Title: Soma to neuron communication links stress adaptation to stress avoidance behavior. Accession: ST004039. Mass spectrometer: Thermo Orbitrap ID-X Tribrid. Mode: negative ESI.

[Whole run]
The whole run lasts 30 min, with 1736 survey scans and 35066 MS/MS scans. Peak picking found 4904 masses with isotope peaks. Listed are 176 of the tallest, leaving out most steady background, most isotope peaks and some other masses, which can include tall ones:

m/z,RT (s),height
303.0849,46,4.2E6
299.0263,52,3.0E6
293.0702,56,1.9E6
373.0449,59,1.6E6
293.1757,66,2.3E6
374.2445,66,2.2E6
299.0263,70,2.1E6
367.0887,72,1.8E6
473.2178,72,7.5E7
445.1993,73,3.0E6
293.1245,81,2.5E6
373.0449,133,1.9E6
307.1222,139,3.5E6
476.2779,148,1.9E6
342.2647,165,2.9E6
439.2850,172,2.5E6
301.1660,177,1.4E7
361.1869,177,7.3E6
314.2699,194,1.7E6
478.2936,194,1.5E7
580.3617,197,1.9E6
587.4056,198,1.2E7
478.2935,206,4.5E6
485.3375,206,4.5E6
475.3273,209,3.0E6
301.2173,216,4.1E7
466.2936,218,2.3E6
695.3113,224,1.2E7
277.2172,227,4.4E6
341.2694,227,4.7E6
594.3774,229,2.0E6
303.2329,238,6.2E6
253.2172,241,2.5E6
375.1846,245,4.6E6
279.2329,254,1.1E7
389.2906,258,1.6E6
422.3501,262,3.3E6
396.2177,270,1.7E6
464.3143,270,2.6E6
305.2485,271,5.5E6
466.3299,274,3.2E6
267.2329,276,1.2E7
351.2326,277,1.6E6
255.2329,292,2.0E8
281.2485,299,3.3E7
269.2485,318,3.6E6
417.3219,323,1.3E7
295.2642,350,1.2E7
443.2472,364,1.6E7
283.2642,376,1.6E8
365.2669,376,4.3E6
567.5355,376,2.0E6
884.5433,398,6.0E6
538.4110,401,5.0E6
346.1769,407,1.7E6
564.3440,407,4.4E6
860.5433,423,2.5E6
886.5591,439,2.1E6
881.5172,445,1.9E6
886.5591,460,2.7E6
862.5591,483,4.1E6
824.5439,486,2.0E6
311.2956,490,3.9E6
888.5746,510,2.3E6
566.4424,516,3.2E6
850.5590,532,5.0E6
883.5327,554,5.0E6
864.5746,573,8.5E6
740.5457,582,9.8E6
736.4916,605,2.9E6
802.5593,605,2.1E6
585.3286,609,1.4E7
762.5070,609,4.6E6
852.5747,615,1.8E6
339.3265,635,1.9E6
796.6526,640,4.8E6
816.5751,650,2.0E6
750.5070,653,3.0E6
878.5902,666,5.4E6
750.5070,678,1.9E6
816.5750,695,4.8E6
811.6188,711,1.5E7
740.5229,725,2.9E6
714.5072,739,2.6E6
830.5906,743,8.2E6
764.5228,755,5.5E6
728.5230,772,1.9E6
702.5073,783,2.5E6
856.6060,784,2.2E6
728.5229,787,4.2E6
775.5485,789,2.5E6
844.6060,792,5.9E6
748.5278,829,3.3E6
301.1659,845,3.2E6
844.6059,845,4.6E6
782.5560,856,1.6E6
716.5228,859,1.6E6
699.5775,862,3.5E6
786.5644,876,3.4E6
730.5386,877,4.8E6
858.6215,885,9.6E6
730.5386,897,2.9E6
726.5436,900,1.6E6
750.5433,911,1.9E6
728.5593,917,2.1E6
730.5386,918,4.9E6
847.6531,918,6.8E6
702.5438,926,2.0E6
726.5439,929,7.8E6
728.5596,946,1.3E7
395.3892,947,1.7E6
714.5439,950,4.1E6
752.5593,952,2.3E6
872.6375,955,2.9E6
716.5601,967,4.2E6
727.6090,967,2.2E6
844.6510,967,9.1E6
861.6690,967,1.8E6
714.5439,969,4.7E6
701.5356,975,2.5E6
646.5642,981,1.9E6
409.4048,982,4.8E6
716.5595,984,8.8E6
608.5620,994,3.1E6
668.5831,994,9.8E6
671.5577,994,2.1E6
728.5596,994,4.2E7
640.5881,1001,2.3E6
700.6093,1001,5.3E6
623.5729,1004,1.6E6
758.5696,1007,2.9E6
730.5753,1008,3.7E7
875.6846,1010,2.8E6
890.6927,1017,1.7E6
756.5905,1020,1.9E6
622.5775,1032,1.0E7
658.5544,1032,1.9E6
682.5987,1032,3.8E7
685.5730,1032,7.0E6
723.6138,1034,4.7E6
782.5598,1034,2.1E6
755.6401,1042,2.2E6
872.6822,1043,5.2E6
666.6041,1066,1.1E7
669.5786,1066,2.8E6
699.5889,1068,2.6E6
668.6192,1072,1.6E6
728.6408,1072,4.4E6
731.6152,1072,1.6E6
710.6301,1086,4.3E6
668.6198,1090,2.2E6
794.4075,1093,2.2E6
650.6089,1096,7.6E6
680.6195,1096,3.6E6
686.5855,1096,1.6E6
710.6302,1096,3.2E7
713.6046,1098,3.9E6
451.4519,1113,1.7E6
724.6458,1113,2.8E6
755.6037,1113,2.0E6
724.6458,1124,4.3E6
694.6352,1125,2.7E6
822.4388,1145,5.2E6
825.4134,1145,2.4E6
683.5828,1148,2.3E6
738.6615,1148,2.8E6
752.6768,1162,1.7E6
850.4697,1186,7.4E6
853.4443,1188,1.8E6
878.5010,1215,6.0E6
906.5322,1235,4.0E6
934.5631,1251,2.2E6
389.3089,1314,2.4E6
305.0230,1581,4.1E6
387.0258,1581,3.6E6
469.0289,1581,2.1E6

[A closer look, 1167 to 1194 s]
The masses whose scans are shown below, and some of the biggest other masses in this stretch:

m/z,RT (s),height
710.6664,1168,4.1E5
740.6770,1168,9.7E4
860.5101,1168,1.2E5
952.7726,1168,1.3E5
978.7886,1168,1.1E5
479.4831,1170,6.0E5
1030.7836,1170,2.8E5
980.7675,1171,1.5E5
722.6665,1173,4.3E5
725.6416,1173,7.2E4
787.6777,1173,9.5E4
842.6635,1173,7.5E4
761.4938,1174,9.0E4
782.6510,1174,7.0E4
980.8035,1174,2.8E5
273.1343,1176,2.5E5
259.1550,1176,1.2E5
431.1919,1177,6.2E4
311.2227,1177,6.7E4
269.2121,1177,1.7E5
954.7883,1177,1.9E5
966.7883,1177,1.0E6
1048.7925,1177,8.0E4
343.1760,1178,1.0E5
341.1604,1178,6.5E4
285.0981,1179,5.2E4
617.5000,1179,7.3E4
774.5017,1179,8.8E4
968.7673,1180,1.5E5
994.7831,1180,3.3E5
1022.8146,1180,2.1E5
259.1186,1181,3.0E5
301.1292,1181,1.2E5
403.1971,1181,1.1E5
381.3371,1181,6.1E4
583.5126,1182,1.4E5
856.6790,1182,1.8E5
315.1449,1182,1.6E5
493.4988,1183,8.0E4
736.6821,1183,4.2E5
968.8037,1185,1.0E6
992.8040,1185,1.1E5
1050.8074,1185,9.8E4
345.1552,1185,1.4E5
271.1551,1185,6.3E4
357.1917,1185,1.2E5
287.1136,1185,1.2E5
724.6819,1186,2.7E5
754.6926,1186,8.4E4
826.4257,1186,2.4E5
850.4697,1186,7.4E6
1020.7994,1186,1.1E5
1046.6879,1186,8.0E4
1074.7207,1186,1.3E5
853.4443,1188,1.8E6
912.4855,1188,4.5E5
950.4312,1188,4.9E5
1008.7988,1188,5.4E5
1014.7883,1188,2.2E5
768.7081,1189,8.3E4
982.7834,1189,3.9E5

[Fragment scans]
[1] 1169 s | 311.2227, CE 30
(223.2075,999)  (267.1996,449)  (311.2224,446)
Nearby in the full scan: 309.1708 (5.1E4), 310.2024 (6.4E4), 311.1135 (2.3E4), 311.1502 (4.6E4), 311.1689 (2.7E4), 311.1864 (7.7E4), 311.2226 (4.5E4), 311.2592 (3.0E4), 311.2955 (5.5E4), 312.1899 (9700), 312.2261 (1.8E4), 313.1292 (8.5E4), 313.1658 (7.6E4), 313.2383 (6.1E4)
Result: Ion formula C18H31O4-; adduct and structure open. (p = 0.98).
Peak formulas, by exact mass:
223.2075 C15H27O- (loss of C3H4O3)
311.2224 precursor

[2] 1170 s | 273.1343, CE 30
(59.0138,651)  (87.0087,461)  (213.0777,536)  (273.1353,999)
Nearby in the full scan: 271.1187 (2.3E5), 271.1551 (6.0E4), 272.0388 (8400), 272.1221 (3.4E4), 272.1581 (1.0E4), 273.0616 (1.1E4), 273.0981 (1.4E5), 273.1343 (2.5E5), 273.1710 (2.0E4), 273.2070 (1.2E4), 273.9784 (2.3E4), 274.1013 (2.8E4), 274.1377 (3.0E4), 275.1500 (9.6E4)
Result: Ion formula C13H21O6-; adduct and structure open. (p = 0.99).
Peak formulas, by exact mass:
59.0138 C2H3O2-
87.0087 C3H3O3-
213.0777 C10H13O5- (loss of C3H8O)
273.1353 precursor

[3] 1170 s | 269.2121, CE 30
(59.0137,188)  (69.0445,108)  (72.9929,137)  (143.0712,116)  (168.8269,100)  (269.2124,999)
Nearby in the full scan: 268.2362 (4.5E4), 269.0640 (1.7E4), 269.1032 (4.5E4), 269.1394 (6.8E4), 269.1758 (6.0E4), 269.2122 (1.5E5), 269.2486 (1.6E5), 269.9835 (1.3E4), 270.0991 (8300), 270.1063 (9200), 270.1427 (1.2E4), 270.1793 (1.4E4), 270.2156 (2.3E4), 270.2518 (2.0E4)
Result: Ion formula C16H29O3-; adduct and structure open. (p = 0.93).
Peak formulas, by exact mass:
59.0137 C2H3O2-
72.9929 C2HO3-
143.0712 C7H11O3-
269.2124 precursor

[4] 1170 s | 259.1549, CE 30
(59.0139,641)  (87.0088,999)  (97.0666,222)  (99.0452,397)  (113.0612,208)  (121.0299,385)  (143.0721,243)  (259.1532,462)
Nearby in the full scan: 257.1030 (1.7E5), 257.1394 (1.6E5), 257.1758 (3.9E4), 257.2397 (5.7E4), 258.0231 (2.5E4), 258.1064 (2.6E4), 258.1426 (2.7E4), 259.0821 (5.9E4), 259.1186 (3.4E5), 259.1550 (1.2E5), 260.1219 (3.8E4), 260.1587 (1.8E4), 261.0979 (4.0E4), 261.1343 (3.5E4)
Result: Ion formula C13H23O5-; adduct and structure open. (p = 1.00).
Peak formulas, by exact mass:
59.0139 C2H3O2-
87.0088 C3H3O3-
97.0666 C6H9O-
99.0452 C5H7O2-
113.0612 C6H9O2-
121.0299 C7H5O2-
143.0721 C7H11O3-
259.1532 precursor

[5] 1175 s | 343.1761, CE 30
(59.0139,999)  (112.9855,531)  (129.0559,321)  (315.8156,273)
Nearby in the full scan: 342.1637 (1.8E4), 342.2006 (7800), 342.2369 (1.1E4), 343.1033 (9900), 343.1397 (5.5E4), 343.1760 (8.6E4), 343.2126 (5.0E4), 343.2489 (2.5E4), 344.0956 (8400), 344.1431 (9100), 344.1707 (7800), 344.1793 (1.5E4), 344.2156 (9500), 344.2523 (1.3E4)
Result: Ion formula C17H27O7-; adduct and structure open. (p = 0.93).
Peak formulas, by exact mass:
59.0139 C2H3O2-
129.0559 C6H9O3-

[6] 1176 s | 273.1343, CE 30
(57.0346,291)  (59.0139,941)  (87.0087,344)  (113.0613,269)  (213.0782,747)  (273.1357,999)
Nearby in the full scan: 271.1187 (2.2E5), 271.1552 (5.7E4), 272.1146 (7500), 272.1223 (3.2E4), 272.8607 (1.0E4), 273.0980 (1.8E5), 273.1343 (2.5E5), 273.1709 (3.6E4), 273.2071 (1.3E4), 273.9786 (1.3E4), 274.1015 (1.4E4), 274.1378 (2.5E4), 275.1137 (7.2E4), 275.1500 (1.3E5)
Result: Ion formula C13H21O6-; adduct and structure open. (p = 1.00).
Peak formulas, by exact mass:
57.0346 C3H5O-
59.0139 C2H3O2-
87.0087 C3H3O3-
113.0613 C6H9O2-
273.1357 precursor

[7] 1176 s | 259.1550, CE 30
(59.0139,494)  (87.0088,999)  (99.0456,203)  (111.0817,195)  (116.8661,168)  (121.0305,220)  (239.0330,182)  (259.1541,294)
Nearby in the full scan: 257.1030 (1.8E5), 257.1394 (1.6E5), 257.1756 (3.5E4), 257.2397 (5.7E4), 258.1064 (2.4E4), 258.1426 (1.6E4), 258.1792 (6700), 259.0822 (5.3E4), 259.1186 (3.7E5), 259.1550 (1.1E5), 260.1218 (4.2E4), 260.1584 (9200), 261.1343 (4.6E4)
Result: Ion formula C13H23O5-; adduct and structure open. (p = 1.00).
Peak formulas, by exact mass:
59.0139 C2H3O2-
87.0088 C3H3O3-
99.0456 C5H7O2-
111.0817 C7H11O-
121.0305 C7H5O2-
259.1541 precursor

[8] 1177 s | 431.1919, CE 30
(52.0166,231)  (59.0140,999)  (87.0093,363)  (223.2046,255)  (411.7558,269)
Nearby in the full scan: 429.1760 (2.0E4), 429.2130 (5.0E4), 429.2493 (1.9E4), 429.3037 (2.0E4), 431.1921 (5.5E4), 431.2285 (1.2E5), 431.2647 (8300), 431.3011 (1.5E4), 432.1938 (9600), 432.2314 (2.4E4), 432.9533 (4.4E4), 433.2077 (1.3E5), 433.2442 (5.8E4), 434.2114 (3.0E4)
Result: Ion formula C20H31O10-; adduct and structure open. (p = 0.91).
Peak formulas, by exact mass:
59.0140 C2H3O2-
87.0093 C3H3O3-

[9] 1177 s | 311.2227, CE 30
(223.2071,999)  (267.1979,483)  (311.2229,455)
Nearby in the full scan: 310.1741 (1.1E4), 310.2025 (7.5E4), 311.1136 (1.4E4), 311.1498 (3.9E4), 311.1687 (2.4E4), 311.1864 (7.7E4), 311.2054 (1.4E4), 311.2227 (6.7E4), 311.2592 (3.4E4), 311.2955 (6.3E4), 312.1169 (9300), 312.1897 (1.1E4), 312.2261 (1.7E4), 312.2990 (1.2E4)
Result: Ion formula C18H31O4-; adduct and structure open. (p = 0.98).
Peak formulas, by exact mass:
223.2071 C15H27O- (loss of C3H4O3)
311.2229 precursor

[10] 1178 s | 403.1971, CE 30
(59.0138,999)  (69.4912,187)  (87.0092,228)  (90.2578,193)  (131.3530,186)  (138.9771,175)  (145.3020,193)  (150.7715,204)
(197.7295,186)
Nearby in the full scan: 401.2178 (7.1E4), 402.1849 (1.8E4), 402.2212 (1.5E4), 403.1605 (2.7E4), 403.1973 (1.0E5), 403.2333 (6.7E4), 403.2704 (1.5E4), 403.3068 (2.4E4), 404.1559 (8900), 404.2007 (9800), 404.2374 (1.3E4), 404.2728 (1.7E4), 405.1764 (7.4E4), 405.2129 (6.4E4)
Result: Ion formula probably C19H31O9-. Much of the strong signal is not assigned to this ion. The spectrum may be mixed.

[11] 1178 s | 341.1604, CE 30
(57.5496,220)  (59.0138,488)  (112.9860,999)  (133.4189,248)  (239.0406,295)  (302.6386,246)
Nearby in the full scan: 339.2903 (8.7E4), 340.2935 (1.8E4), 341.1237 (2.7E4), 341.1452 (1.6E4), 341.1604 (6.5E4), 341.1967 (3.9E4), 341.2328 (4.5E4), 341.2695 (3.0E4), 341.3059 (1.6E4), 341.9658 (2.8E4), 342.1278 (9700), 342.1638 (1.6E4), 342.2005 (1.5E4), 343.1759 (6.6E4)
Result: Ion formula probably C17H25O7-. Another ion of the same compound would help confirm this. Much of the strong signal is not assigned to this ion. The spectrum may be mixed.

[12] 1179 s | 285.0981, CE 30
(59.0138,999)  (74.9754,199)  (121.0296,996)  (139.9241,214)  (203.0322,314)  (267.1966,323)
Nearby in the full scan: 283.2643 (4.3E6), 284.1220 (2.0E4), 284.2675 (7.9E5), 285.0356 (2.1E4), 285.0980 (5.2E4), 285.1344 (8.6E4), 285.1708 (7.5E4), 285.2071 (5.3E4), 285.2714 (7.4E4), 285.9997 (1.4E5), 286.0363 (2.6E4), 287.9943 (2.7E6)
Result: Ion formula probably C13H17O7-. Another ion of the same compound would help confirm this. (p = 0.77) The spectrum may be mixed.
Peak formulas, by exact mass:
59.0138 C2H3O2-
121.0296 C7H5O2-

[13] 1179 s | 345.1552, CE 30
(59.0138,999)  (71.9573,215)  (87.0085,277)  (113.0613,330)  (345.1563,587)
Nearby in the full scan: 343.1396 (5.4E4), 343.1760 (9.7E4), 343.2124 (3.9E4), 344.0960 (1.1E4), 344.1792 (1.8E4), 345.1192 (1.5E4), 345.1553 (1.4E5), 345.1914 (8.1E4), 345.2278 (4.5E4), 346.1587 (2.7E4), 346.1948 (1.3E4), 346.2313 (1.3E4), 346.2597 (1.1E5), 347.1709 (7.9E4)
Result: Ion formula C16H25O8-; adduct and structure open. (p = 0.93).
Peak formulas, by exact mass:
59.0138 C2H3O2-
87.0085 C3H3O3-
113.0613 C6H9O2-
345.1563 precursor

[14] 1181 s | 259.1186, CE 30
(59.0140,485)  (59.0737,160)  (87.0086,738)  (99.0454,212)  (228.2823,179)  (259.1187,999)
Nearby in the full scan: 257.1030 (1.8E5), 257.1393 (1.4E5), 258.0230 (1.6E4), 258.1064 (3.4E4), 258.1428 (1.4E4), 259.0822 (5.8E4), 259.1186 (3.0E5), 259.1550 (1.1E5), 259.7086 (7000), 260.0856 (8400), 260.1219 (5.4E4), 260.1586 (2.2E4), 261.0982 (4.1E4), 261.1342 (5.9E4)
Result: Ion formula C12H19O6-; adduct and structure open. (p = 0.90).
Peak formulas, by exact mass:
59.0140 C2H3O2-
87.0086 C3H3O3-
99.0454 C5H7O2-
259.1187 precursor
Structure candidates for C12H20O6 [M-H]-, most likely first:
8-[(2S,4S)-2,4-dihydroxy-3-oxooxolan-2-yl]octanoic acid, O=C(O)CCCCCCCC1(O)OCC(O)C1=O 0.18
2,4-dihydroxy-2,4-dimethyl-3,5-dioxodecanoic acid, CCCCCC(=O)C(C)(O)C(=O)C(C)(O)C(=O)O 0.05
2-heptyl-1,3-dioxolane-4,5-dicarboxylic acid, CCCCCCCC1OC(C(=O)O)C(C(=O)O)O1 0.04
none of these 0.73

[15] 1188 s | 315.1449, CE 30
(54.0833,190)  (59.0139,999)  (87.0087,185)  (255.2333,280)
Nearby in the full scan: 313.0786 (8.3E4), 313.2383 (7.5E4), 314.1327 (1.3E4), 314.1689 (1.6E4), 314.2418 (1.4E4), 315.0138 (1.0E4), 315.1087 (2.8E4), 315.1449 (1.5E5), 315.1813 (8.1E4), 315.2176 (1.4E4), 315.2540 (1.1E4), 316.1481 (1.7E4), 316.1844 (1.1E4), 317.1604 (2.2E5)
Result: Ion formula C15H23O7-; adduct and structure open. This scan alone may not settle the call. (p = 0.93).
Peak formulas, by exact mass:
59.0139 C2H3O2-
87.0087 C3H3O3-

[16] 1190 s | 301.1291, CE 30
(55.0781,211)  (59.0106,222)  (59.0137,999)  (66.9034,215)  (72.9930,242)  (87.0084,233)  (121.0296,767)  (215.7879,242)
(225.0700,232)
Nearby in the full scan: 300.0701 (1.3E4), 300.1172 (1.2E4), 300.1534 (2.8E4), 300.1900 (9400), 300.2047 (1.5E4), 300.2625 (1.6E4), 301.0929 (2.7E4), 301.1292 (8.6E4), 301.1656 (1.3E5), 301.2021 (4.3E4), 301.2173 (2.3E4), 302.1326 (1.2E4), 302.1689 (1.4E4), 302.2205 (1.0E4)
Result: Ion formula probably C14H21O7-. (p = 0.59) The spectrum may be mixed.
Peak formulas, by exact mass:
59.0137 C2H3O2-
72.9930 C2HO3-
87.0084 C3H3O3-
121.0296 C7H5O2-

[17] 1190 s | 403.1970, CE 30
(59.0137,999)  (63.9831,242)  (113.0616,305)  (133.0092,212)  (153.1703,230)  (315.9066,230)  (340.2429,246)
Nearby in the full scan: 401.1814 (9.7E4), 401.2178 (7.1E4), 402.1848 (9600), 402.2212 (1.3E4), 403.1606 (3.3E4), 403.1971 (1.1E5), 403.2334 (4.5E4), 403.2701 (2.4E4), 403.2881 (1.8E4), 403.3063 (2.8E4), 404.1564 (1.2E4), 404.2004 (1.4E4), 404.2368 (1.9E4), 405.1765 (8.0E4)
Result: Ion formula probably C19H31O9-. This scan alone may not settle the call. (p = 0.88) The spectrum may be mixed.
Peak formulas, by exact mass:
59.0137 C2H3O2-
113.0616 C6H9O2-

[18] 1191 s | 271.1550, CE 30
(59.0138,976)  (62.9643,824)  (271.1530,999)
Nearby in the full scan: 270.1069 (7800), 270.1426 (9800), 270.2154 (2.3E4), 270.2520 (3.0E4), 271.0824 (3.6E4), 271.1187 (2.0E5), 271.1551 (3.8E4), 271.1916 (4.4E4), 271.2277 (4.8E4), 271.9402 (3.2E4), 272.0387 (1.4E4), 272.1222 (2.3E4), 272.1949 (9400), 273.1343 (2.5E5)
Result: Ion formula probably C14H23O5-. This scan alone may not settle the call. (p = 0.85) The spectrum may be mixed.
Peak formulas, by exact mass:
59.0138 C2H3O2-
271.1530 precursor

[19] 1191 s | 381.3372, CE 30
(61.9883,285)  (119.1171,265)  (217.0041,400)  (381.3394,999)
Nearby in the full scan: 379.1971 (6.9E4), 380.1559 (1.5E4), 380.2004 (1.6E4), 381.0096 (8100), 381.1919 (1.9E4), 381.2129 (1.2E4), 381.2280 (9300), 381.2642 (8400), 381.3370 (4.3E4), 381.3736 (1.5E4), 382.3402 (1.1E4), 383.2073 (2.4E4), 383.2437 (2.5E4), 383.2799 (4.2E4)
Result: Ion formula probably C24H45O3-. The spectrum may be mixed.

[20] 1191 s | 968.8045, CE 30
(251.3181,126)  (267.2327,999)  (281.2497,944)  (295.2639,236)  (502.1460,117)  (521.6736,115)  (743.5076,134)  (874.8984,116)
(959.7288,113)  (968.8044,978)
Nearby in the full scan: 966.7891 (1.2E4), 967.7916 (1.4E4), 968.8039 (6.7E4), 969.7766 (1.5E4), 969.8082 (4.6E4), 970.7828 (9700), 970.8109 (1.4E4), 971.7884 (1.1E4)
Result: Ion formula probably C57H111NO8P-.

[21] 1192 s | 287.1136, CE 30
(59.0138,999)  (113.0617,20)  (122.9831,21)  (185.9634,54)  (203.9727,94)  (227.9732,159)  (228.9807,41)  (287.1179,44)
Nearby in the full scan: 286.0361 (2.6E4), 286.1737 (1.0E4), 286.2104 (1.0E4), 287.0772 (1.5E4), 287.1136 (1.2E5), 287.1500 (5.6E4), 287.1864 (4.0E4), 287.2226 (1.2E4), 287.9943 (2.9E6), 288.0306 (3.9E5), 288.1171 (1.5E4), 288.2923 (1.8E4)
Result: Ion formula probably C13H19O7-. Another ion of the same compound would help confirm this. (p = 0.69) The spectrum may be mixed.
Peak formulas, by exact mass:
59.0138 C2H3O2-

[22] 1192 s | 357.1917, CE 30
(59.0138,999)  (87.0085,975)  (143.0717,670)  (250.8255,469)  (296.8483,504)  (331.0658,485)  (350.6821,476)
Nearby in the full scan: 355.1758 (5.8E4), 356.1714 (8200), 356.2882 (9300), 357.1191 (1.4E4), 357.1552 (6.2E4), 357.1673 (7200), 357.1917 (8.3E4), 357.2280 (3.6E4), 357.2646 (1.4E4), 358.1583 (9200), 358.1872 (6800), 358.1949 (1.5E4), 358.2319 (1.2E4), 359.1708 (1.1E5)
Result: Ion formula probably C18H29O7-. (p = 0.79) The spectrum may be mixed.
Peak formulas, by exact mass:
59.0138 C2H3O2-
87.0085 C3H3O3-
143.0717 C7H11O3-

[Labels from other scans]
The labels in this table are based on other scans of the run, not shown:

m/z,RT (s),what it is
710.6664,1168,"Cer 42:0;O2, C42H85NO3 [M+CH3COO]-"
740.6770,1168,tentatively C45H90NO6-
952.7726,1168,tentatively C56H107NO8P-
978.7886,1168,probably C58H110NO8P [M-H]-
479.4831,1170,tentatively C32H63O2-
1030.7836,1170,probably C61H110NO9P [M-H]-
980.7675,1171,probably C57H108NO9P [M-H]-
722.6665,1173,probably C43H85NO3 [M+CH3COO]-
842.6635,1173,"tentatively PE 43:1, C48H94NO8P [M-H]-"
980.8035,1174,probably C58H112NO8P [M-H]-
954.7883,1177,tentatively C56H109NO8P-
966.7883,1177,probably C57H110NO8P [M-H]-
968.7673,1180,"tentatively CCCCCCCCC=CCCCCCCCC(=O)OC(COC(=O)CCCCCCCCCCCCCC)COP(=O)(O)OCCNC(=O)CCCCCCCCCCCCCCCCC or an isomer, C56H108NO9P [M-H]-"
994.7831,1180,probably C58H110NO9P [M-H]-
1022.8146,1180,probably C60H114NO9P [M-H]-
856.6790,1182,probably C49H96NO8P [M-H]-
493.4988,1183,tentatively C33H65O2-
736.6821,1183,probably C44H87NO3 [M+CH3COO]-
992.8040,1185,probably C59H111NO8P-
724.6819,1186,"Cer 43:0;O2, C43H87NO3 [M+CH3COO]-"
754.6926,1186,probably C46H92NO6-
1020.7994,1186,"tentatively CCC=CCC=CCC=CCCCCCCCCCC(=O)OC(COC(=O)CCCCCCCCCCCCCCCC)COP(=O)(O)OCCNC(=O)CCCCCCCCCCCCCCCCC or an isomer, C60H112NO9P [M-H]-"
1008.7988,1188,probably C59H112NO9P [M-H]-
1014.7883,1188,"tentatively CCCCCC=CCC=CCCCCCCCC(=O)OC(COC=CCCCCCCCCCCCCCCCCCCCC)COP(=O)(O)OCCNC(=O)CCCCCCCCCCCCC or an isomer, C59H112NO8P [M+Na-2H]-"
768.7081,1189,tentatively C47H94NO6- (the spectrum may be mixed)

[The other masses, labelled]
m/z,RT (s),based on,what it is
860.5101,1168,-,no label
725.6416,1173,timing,probably [M+NO3]- of the molecule that gives 722.6665 (C43H85NO3)
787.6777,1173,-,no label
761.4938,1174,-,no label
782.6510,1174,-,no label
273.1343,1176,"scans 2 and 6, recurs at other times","C13H21O6- (perhaps background, or a peak's tail)"
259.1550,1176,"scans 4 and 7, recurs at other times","C13H23O5- (perhaps background, or a peak's tail)"
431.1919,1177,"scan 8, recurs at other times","C20H31O10- (perhaps background, or a peak's tail)"
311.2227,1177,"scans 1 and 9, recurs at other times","C18H31O4- (perhaps background, or a peak's tail)"
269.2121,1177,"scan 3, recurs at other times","C16H29O3- (perhaps background, or a peak's tail)"
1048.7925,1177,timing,probably [M-H+CH3COONa]- of the molecule that gives 966.7883 (C57H110NO8P)
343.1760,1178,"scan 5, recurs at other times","C17H27O7- (perhaps background, or a peak's tail)"
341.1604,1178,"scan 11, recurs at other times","tentatively C17H25O7- (the spectrum may be mixed) (perhaps background, or a peak's tail)"
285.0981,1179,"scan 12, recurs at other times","tentatively C13H17O7- (the spectrum may be mixed) (perhaps background, or a peak's tail)"
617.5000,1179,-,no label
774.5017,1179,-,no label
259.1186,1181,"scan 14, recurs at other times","C12H19O6- (perhaps background, or a peak's tail)"
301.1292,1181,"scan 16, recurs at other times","tentatively C14H21O7- (the spectrum may be mixed) (perhaps background, or a peak's tail)"
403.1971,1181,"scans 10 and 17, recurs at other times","tentatively C19H31O9- (the spectrum may be mixed) (perhaps background, or a peak's tail)"
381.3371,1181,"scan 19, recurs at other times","tentatively C24H45O3- (the spectrum may be mixed) (perhaps background, or a peak's tail)"
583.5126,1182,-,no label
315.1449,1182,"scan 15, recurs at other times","probably C15H23O7- (perhaps background, or a peak's tail)"
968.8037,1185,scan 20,tentatively C57H111NO8P-
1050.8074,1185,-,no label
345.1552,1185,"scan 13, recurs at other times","C16H25O8- (perhaps background, or a peak's tail)"
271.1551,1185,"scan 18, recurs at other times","tentatively C14H23O5- (the spectrum may be mixed) (perhaps background, or a peak's tail)"
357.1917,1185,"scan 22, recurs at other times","tentatively C18H29O7- (the spectrum may be mixed) (perhaps background, or a peak's tail)"
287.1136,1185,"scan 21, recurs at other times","tentatively C13H19O7- (the spectrum may be mixed) (perhaps background, or a peak's tail)"
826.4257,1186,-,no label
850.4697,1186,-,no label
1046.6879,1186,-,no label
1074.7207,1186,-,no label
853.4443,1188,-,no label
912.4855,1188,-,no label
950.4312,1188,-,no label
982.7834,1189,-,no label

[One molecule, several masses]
- At 1173 s, 2 masses probably come from one molecule, C43H85NO3: 722.6665 [M+CH3COO]- and 725.6416 [M+NO3]-.
- At 1177 s, 2 masses probably come from one molecule, C57H110NO8P: 966.7883 [M-H]- and 1048.7925 [M-H+CH3COONa]-.